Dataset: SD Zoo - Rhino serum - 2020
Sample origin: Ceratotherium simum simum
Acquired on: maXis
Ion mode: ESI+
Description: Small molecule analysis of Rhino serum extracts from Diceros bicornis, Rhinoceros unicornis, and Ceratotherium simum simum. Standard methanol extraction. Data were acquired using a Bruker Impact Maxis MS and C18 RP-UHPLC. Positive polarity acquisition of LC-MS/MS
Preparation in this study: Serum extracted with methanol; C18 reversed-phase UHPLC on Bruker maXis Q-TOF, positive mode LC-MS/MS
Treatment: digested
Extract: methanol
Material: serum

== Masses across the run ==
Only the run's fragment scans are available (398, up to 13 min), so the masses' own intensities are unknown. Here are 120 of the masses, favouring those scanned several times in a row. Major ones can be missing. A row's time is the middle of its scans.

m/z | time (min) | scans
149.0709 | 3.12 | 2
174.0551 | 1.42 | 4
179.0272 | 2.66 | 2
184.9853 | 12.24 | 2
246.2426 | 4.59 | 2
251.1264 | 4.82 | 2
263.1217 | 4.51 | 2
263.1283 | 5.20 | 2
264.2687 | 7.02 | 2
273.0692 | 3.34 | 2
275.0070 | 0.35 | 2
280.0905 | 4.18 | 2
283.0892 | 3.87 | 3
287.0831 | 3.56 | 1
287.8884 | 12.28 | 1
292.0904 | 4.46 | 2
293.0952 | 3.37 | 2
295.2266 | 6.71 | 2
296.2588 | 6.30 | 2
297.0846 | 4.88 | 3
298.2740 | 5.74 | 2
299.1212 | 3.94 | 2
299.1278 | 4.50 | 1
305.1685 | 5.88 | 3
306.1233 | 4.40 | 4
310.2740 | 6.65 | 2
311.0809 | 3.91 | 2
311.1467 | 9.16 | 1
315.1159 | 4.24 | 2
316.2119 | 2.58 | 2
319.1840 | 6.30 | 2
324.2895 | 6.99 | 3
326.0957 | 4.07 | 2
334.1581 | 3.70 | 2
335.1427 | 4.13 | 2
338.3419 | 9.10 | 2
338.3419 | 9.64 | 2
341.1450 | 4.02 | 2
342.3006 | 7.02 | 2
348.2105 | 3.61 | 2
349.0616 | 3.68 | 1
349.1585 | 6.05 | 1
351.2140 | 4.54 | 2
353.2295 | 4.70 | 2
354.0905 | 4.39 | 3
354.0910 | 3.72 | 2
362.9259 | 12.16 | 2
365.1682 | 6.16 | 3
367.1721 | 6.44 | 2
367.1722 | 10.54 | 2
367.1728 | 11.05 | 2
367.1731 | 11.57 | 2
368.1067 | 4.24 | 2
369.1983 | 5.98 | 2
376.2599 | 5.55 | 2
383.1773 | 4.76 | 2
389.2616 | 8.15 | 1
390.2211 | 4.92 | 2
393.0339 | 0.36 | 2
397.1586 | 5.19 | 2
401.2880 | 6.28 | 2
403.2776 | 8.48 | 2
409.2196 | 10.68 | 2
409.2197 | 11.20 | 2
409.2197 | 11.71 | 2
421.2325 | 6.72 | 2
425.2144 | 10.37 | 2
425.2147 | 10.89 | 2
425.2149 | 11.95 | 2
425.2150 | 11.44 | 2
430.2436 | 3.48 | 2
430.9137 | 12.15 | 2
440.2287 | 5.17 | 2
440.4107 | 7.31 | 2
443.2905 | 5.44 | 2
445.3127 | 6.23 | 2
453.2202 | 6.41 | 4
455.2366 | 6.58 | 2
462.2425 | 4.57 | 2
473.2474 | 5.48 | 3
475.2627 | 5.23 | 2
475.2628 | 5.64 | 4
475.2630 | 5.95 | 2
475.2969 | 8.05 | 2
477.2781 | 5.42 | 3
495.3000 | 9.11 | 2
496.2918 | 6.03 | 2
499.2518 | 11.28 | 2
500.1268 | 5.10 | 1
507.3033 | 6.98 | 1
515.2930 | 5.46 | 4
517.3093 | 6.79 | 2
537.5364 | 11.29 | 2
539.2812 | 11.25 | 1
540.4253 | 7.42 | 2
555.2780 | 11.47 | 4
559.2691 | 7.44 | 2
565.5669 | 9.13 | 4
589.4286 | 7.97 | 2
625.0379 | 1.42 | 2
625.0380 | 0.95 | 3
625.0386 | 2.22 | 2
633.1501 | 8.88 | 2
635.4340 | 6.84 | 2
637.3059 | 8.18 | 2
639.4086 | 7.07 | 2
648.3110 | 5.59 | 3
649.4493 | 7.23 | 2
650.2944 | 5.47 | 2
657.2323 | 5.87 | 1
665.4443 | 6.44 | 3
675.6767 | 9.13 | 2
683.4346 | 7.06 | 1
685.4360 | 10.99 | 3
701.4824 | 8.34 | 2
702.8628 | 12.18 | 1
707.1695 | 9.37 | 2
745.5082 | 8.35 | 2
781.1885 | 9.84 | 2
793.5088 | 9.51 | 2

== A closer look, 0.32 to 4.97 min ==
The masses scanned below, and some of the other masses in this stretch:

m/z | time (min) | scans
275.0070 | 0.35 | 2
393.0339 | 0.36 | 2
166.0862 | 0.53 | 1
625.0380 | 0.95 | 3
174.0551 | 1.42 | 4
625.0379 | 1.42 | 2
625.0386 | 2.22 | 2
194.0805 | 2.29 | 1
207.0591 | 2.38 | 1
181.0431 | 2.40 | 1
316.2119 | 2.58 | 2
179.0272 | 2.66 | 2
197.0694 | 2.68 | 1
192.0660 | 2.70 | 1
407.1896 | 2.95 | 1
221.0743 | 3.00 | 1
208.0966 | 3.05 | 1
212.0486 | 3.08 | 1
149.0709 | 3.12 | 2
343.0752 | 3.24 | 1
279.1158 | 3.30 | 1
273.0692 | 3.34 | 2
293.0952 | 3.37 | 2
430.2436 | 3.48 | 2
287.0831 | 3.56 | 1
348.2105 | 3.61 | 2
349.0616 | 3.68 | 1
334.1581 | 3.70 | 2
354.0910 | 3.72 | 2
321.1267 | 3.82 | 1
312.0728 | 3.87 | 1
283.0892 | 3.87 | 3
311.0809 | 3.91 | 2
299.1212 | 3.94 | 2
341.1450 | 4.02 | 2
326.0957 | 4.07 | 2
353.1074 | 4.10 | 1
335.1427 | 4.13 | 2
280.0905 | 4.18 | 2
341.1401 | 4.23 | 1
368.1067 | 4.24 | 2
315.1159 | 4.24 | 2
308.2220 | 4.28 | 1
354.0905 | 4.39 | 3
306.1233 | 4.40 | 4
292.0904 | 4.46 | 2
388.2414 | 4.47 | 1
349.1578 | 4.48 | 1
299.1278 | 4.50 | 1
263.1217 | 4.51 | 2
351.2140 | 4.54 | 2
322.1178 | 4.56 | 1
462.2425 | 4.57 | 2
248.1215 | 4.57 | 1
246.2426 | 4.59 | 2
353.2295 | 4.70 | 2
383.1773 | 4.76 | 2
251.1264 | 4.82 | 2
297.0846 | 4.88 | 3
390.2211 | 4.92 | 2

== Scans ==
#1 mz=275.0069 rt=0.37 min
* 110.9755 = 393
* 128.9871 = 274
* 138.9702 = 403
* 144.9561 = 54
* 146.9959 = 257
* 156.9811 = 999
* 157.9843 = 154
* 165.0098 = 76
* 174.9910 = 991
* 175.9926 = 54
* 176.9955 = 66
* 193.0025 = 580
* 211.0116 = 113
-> Likely metal adduct ion. Estimated probability 0.84.

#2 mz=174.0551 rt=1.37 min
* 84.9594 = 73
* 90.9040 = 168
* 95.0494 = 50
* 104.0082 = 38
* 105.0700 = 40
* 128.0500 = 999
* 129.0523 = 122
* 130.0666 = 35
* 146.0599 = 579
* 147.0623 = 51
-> Precursor loses CO to 146.0599, CH2O2 to 128.0500. Tentatively 2-quinolinecarboxylic acid, O=C(O)c1ccc2ccccc2n1 (C10H7NO2, [M+H]+). Estimated probability 0.64.
Ranked candidates for C10H7NO2 [M+H]+: 0.64 2-quinolinecarboxylic acid, O=C(O)c1ccc2ccccc2n1; 0.36 other

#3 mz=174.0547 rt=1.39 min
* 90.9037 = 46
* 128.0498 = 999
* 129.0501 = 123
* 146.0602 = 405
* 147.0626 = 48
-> Precursor loses CO to 146.0602, CH2O2 to 128.0498. Tentatively 2-quinolinecarboxylic acid, O=C(O)c1ccc2ccccc2n1 (C10H7NO2, [M+H]+). Estimated probability 0.64.
Ranked candidates for C10H7NO2 [M+H]+: 0.64 2-quinolinecarboxylic acid, O=C(O)c1ccc2ccccc2n1; 0.36 other

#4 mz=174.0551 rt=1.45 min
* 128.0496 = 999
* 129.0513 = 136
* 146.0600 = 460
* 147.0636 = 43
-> Precursor loses CO to 146.0600, CH2O2 to 128.0496. Tentatively 2-quinolinecarboxylic acid, O=C(O)c1ccc2ccccc2n1 (C10H7NO2, [M+H]+). Estimated probability 0.64.
Ranked candidates for C10H7NO2 [M+H]+: 0.64 2-quinolinecarboxylic acid, O=C(O)c1ccc2ccccc2n1; 0.36 other

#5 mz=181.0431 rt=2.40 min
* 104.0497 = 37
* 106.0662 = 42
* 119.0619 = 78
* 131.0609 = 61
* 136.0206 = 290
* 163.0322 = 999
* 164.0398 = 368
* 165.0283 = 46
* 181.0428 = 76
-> Precursor loses H2O to 163.0322. By mass alone: 131.0609 C8H7N2+. No formula scored well. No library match.

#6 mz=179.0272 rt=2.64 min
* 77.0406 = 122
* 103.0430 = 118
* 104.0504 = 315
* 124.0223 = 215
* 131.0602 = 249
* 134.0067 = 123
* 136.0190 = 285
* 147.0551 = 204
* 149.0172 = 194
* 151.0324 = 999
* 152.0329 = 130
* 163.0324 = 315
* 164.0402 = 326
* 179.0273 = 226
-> Precursor loses CO to 151.0324, CH2O to 149.0172, CH3NO to 134.0067. Tentative composition C8H7N2OS+. Estimated probability 0.59.

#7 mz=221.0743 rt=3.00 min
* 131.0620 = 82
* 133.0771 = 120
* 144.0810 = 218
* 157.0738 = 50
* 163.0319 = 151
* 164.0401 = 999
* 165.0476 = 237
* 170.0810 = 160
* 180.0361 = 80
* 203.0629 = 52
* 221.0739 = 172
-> Tentative composition C11H13N2OS+. The call may need more than this one scan. Estimated probability 0.58.

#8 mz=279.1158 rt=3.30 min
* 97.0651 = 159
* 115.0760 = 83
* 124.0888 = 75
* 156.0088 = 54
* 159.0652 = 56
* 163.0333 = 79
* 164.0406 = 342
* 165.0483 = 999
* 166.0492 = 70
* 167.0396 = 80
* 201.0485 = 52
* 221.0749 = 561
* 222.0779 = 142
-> C14H19N2O2S+; most likely C14H18N2O2S as [M+H]+. No structure assigned. Estimated probability 0.73.

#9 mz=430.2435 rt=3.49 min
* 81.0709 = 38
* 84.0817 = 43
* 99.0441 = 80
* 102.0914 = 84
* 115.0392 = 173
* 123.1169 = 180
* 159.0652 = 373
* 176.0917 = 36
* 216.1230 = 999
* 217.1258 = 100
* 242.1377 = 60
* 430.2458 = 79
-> Likely COC(=O)CCC(=O)OCCN1C(C)(C)CC(OC(=O)CCC(=O)OC)CC1(C)C (C21H35NO8, [M+H]+). Estimated probability 0.78. Class: Carboxylic acids and derivatives.
Ranked candidates for C21H35NO8 [M+H]+: 0.78 COC(=O)CCC(=O)OCCN1C(C)(C)CC(OC(=O)CCC(=O)OC)CC1(C)C; 0.22 other

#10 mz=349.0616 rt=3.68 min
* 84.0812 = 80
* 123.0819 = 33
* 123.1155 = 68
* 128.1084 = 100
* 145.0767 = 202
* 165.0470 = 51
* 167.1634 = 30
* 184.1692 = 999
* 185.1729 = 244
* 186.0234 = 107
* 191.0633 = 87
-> By mass alone: 145.0767 C9H9N2+, 84.0812 C5H10N+. No formula scored well. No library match.

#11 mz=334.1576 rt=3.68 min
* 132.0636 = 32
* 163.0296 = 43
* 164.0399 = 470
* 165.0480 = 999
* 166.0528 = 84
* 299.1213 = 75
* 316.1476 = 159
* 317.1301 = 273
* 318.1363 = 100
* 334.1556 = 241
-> Precursor loses H2O to 316.1476. Tentative formulas, best first: C17H24N3O2S+, score 0.88. If right, neutral C17H23N3O2S, [M+H]+. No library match.

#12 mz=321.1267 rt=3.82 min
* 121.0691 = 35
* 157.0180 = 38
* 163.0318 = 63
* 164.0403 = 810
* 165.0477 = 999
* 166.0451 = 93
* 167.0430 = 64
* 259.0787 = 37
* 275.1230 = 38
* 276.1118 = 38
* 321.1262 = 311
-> Ion C16H21N2O3S+; neutral C16H20N2O3S, RDBE 8; structure open.

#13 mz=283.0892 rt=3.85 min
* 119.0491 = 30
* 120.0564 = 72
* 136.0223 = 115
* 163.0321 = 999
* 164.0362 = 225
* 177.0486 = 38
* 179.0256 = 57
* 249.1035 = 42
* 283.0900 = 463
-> Tentative formulas, best first: C16H15N2OS+, score 0.11. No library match.

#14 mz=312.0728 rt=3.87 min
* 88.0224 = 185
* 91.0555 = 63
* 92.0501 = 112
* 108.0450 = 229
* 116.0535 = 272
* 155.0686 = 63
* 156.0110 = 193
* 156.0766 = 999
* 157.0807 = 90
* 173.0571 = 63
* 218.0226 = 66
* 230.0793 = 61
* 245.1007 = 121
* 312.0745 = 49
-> By mass alone: 156.0766 C6H10N3O2+, 108.0450 C6H6NO+, 92.0501 C6H6N+. No formula scored well. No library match.

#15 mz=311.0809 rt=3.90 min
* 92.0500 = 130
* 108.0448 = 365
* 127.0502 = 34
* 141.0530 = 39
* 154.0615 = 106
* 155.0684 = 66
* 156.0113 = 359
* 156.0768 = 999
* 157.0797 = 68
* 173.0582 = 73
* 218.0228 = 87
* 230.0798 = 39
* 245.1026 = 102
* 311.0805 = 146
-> Likely Sulfadimethoxine, COc1cc(NS(=O)(=O)c2ccc(N)cc2)nc(OC)n1 (C12H14N4O4S, [M+H]+). Estimated probability 0.79. Class: Benzene and substituted derivatives.
Ranked candidates for C12H14N4O4S [M+H]+: 0.79 Sulfadimethoxine, COc1cc(NS(=O)(=O)c2ccc(N)cc2)nc(OC)n1; 0.09 sulphamoprine, COc1cc(OC)nc(NS(=O)(=O)c2ccc(N)cc2)n1; 0.05 Sulfadoxine, COc1ncnc(NS(=O)(=O)c2ccc(N)cc2)c1OC; 0.07 other

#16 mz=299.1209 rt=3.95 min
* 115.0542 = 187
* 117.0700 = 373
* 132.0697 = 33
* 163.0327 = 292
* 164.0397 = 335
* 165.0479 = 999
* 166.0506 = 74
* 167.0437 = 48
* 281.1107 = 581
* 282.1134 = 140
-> Precursor loses H2O to 281.1107. Tentatively Cc1ccc2nc(SCC(C)(O)c3ccccc3)[nH]c2c1 (C17H18N2OS, [M+H]+). Estimated probability 0.64. Class: Benzimidazoles.
Ranked candidates for C17H18N2OS [M+H]+: 0.64 Cc1ccc2nc(SCC(C)(O)c3ccccc3)[nH]c2c1; 0.36 other

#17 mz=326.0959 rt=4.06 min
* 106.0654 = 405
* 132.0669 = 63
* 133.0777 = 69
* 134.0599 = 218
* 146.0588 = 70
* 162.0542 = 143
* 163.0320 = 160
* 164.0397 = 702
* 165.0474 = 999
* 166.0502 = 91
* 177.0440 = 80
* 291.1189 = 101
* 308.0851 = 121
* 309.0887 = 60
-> Precursor loses H2O to 308.0851. By mass alone: 106.0654 C7H8N+. No formula scored well. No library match.

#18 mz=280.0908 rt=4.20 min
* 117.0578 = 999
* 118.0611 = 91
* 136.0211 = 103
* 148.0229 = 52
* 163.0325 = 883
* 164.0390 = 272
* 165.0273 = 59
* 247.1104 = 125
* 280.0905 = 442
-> C16H14N3S+; most likely C16H13N3S as [M+H]+. No structure assigned. Estimated probability 0.96. Class: Thioethers.

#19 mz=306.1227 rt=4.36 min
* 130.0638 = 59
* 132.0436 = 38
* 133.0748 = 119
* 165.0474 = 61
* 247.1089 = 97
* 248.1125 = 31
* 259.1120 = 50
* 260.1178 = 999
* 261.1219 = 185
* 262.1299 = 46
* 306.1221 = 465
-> Precursor loses CH2O2 to 260.1178. Tentative formulas, best first: C18H16N3O2+, score 0.14. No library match.

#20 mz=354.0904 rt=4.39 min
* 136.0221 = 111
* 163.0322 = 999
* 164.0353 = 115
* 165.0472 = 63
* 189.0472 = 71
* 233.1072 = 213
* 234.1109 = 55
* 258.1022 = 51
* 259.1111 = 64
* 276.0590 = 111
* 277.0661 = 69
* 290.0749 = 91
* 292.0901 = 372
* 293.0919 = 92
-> Tentative composition C18H16N3O3S+. Estimated probability 0.77.

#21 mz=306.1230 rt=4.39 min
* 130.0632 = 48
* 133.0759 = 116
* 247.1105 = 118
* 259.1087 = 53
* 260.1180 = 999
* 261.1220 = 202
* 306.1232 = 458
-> Precursor loses CH2O2 to 260.1180. By mass alone: 133.0759 C8H9N2+. Tentative formulas, best first: C18H16N3O2+, score 0.56; C10H20N5O4S+, score 0.11. If right, neutral C18H15N3O2, [M+H]+. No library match.

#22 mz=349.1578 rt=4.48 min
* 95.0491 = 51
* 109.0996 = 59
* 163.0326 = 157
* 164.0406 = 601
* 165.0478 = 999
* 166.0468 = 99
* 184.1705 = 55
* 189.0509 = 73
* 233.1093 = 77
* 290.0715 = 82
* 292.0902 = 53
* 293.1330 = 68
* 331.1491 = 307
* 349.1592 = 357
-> Precursor loses H2O to 331.1491. Tentative formulas, best first: C18H25N2O3S+, score 0.64. If right, neutral C18H24N2O3S, [M+H]+. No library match.

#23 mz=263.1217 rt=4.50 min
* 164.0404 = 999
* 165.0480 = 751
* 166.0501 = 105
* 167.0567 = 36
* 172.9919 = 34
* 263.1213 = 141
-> Tentative formulas, best first: C14H19N2OS+, score 0.64. If right, neutral C14H18N2OS, [M+H]+. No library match.

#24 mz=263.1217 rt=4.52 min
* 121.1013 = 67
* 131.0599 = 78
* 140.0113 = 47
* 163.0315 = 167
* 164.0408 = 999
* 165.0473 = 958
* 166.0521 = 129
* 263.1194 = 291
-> By mass alone: 131.0599 C8H7N2+, 121.1013 C9H13+. No formula scored well. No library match.

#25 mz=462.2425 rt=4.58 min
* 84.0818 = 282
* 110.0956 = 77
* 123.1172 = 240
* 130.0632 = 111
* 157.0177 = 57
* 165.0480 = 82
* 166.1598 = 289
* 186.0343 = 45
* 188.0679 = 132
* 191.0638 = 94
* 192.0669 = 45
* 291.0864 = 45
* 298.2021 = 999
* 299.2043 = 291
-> By mass alone: 166.1598 C11H20N+, 123.1172 C9H15+. No formula scored well. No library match.

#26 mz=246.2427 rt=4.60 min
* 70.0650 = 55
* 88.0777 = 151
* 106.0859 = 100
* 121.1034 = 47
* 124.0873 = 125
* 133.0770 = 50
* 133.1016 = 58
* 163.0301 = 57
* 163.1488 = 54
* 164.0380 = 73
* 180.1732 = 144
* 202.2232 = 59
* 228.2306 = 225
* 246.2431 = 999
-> Tentative composition C14H32NO2+.

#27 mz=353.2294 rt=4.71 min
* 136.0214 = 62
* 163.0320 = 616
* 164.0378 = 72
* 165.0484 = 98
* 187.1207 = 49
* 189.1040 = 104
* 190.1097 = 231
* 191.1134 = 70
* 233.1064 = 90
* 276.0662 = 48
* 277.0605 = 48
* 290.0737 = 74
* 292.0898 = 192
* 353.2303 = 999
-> The ion is C18H34NaO5+. A better scan would help confirm this. Much of the strong signal is not assigned to this ion.

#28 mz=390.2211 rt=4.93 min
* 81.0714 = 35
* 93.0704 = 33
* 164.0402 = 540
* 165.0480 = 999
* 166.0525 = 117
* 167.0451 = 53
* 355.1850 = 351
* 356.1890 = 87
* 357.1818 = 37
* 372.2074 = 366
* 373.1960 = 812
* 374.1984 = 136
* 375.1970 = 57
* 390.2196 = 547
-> The ion is C21H32N3O2S+. Estimated probability 0.96.

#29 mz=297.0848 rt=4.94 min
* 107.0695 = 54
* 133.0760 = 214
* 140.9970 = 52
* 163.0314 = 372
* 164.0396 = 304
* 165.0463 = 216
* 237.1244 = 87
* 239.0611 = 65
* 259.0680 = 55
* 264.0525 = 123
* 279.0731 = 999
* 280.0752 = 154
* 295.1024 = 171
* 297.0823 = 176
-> The ion is C14H12F3N2O2+. A better scan would help confirm this.

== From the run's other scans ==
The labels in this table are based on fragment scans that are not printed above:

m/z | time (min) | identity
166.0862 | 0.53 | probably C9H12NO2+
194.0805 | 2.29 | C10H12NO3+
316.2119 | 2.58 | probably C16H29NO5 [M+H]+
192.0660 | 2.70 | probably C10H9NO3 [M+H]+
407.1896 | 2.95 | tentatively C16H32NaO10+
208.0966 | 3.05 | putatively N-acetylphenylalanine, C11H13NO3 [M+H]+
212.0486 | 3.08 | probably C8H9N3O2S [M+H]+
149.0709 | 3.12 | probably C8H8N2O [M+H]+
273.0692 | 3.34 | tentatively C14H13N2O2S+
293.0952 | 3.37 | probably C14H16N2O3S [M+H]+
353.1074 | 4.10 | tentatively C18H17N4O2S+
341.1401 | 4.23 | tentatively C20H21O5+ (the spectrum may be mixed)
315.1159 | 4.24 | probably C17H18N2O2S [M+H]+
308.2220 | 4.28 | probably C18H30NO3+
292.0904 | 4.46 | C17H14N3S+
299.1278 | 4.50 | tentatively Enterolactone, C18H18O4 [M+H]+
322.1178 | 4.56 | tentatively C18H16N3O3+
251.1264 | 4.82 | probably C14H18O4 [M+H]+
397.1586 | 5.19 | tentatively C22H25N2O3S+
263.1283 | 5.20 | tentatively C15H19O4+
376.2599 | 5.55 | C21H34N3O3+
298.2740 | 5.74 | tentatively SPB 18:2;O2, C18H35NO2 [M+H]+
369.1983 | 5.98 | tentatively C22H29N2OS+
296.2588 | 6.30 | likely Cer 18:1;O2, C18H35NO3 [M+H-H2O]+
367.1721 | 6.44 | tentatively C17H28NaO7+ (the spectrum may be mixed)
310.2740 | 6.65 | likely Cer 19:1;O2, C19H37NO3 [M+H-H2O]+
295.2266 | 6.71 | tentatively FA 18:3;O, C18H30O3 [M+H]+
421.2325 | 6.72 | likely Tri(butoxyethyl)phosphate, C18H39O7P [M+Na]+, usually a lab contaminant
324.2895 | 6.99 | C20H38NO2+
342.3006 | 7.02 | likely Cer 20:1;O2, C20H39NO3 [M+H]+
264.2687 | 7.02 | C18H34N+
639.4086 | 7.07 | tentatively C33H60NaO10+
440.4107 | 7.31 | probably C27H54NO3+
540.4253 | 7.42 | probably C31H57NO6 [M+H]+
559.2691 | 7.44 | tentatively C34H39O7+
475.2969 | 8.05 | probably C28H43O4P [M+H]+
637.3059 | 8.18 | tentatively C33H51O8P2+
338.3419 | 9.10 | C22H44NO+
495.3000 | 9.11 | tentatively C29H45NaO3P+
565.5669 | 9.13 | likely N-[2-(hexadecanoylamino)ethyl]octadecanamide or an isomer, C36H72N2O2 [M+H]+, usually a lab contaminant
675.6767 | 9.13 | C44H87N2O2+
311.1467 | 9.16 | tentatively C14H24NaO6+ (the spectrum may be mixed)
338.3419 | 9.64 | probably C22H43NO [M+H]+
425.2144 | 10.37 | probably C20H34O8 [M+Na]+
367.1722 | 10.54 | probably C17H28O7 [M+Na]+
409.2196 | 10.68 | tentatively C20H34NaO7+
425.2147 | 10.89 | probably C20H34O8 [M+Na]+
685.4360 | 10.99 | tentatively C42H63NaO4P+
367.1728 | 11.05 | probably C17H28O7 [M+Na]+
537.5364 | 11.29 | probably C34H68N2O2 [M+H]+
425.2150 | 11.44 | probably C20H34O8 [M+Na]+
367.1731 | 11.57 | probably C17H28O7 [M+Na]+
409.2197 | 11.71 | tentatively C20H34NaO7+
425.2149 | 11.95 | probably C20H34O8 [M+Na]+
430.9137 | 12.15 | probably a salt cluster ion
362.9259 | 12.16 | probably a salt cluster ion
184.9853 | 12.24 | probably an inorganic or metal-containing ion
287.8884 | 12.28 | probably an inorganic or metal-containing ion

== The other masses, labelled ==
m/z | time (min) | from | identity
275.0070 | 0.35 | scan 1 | probably a metal adduct ion
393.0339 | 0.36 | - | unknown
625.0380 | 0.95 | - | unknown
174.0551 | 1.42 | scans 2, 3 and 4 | tentatively 2-quinolinecarboxylic acid, C10H7NO2 [M+H]+
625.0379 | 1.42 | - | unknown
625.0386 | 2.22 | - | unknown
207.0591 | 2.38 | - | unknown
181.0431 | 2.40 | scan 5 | unknown
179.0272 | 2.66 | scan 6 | tentatively C8H7N2OS+
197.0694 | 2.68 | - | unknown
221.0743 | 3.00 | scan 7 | tentatively C11H13N2OS+
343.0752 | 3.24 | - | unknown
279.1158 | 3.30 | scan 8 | probably C14H18N2O2S [M+H]+
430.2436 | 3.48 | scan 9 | likely COC(=O)CCC(=O)OCCN1C(C)(C)CC(OC(=O)CCC(=O)OC)CC1(C)C, C21H35NO8 [M+H]+, usually a lab contaminant
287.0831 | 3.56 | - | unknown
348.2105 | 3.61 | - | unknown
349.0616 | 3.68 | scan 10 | unknown
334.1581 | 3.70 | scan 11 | unknown
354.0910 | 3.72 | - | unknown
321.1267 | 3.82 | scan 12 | C16H21N2O3S+
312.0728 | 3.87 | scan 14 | unknown
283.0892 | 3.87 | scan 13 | unknown
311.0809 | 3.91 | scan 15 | likely Sulfadimethoxine, C12H14N4O4S [M+H]+, often an added standard
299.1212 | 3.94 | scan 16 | tentatively Cc1ccc2nc(SCC(C)(O)c3ccccc3)[nH]c2c1, C17H18N2OS [M+H]+
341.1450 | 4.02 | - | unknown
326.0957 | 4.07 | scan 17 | unknown
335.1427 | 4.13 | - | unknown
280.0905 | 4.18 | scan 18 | probably C16H13N3S [M+H]+
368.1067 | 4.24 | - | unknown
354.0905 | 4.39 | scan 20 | tentatively C18H16N3O3S+
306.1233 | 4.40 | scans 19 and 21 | unknown
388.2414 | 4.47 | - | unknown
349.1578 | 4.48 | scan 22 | unknown
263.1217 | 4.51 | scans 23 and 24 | unknown
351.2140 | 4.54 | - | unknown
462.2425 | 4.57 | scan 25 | unknown
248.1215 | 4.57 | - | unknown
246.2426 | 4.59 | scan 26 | tentatively C14H32NO2+
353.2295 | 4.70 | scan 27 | probably C18H34NaO5+ (the spectrum may be mixed)
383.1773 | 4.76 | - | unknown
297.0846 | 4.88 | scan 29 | probably C14H12F3N2O2+
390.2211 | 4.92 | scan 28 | C21H32N3O2S+
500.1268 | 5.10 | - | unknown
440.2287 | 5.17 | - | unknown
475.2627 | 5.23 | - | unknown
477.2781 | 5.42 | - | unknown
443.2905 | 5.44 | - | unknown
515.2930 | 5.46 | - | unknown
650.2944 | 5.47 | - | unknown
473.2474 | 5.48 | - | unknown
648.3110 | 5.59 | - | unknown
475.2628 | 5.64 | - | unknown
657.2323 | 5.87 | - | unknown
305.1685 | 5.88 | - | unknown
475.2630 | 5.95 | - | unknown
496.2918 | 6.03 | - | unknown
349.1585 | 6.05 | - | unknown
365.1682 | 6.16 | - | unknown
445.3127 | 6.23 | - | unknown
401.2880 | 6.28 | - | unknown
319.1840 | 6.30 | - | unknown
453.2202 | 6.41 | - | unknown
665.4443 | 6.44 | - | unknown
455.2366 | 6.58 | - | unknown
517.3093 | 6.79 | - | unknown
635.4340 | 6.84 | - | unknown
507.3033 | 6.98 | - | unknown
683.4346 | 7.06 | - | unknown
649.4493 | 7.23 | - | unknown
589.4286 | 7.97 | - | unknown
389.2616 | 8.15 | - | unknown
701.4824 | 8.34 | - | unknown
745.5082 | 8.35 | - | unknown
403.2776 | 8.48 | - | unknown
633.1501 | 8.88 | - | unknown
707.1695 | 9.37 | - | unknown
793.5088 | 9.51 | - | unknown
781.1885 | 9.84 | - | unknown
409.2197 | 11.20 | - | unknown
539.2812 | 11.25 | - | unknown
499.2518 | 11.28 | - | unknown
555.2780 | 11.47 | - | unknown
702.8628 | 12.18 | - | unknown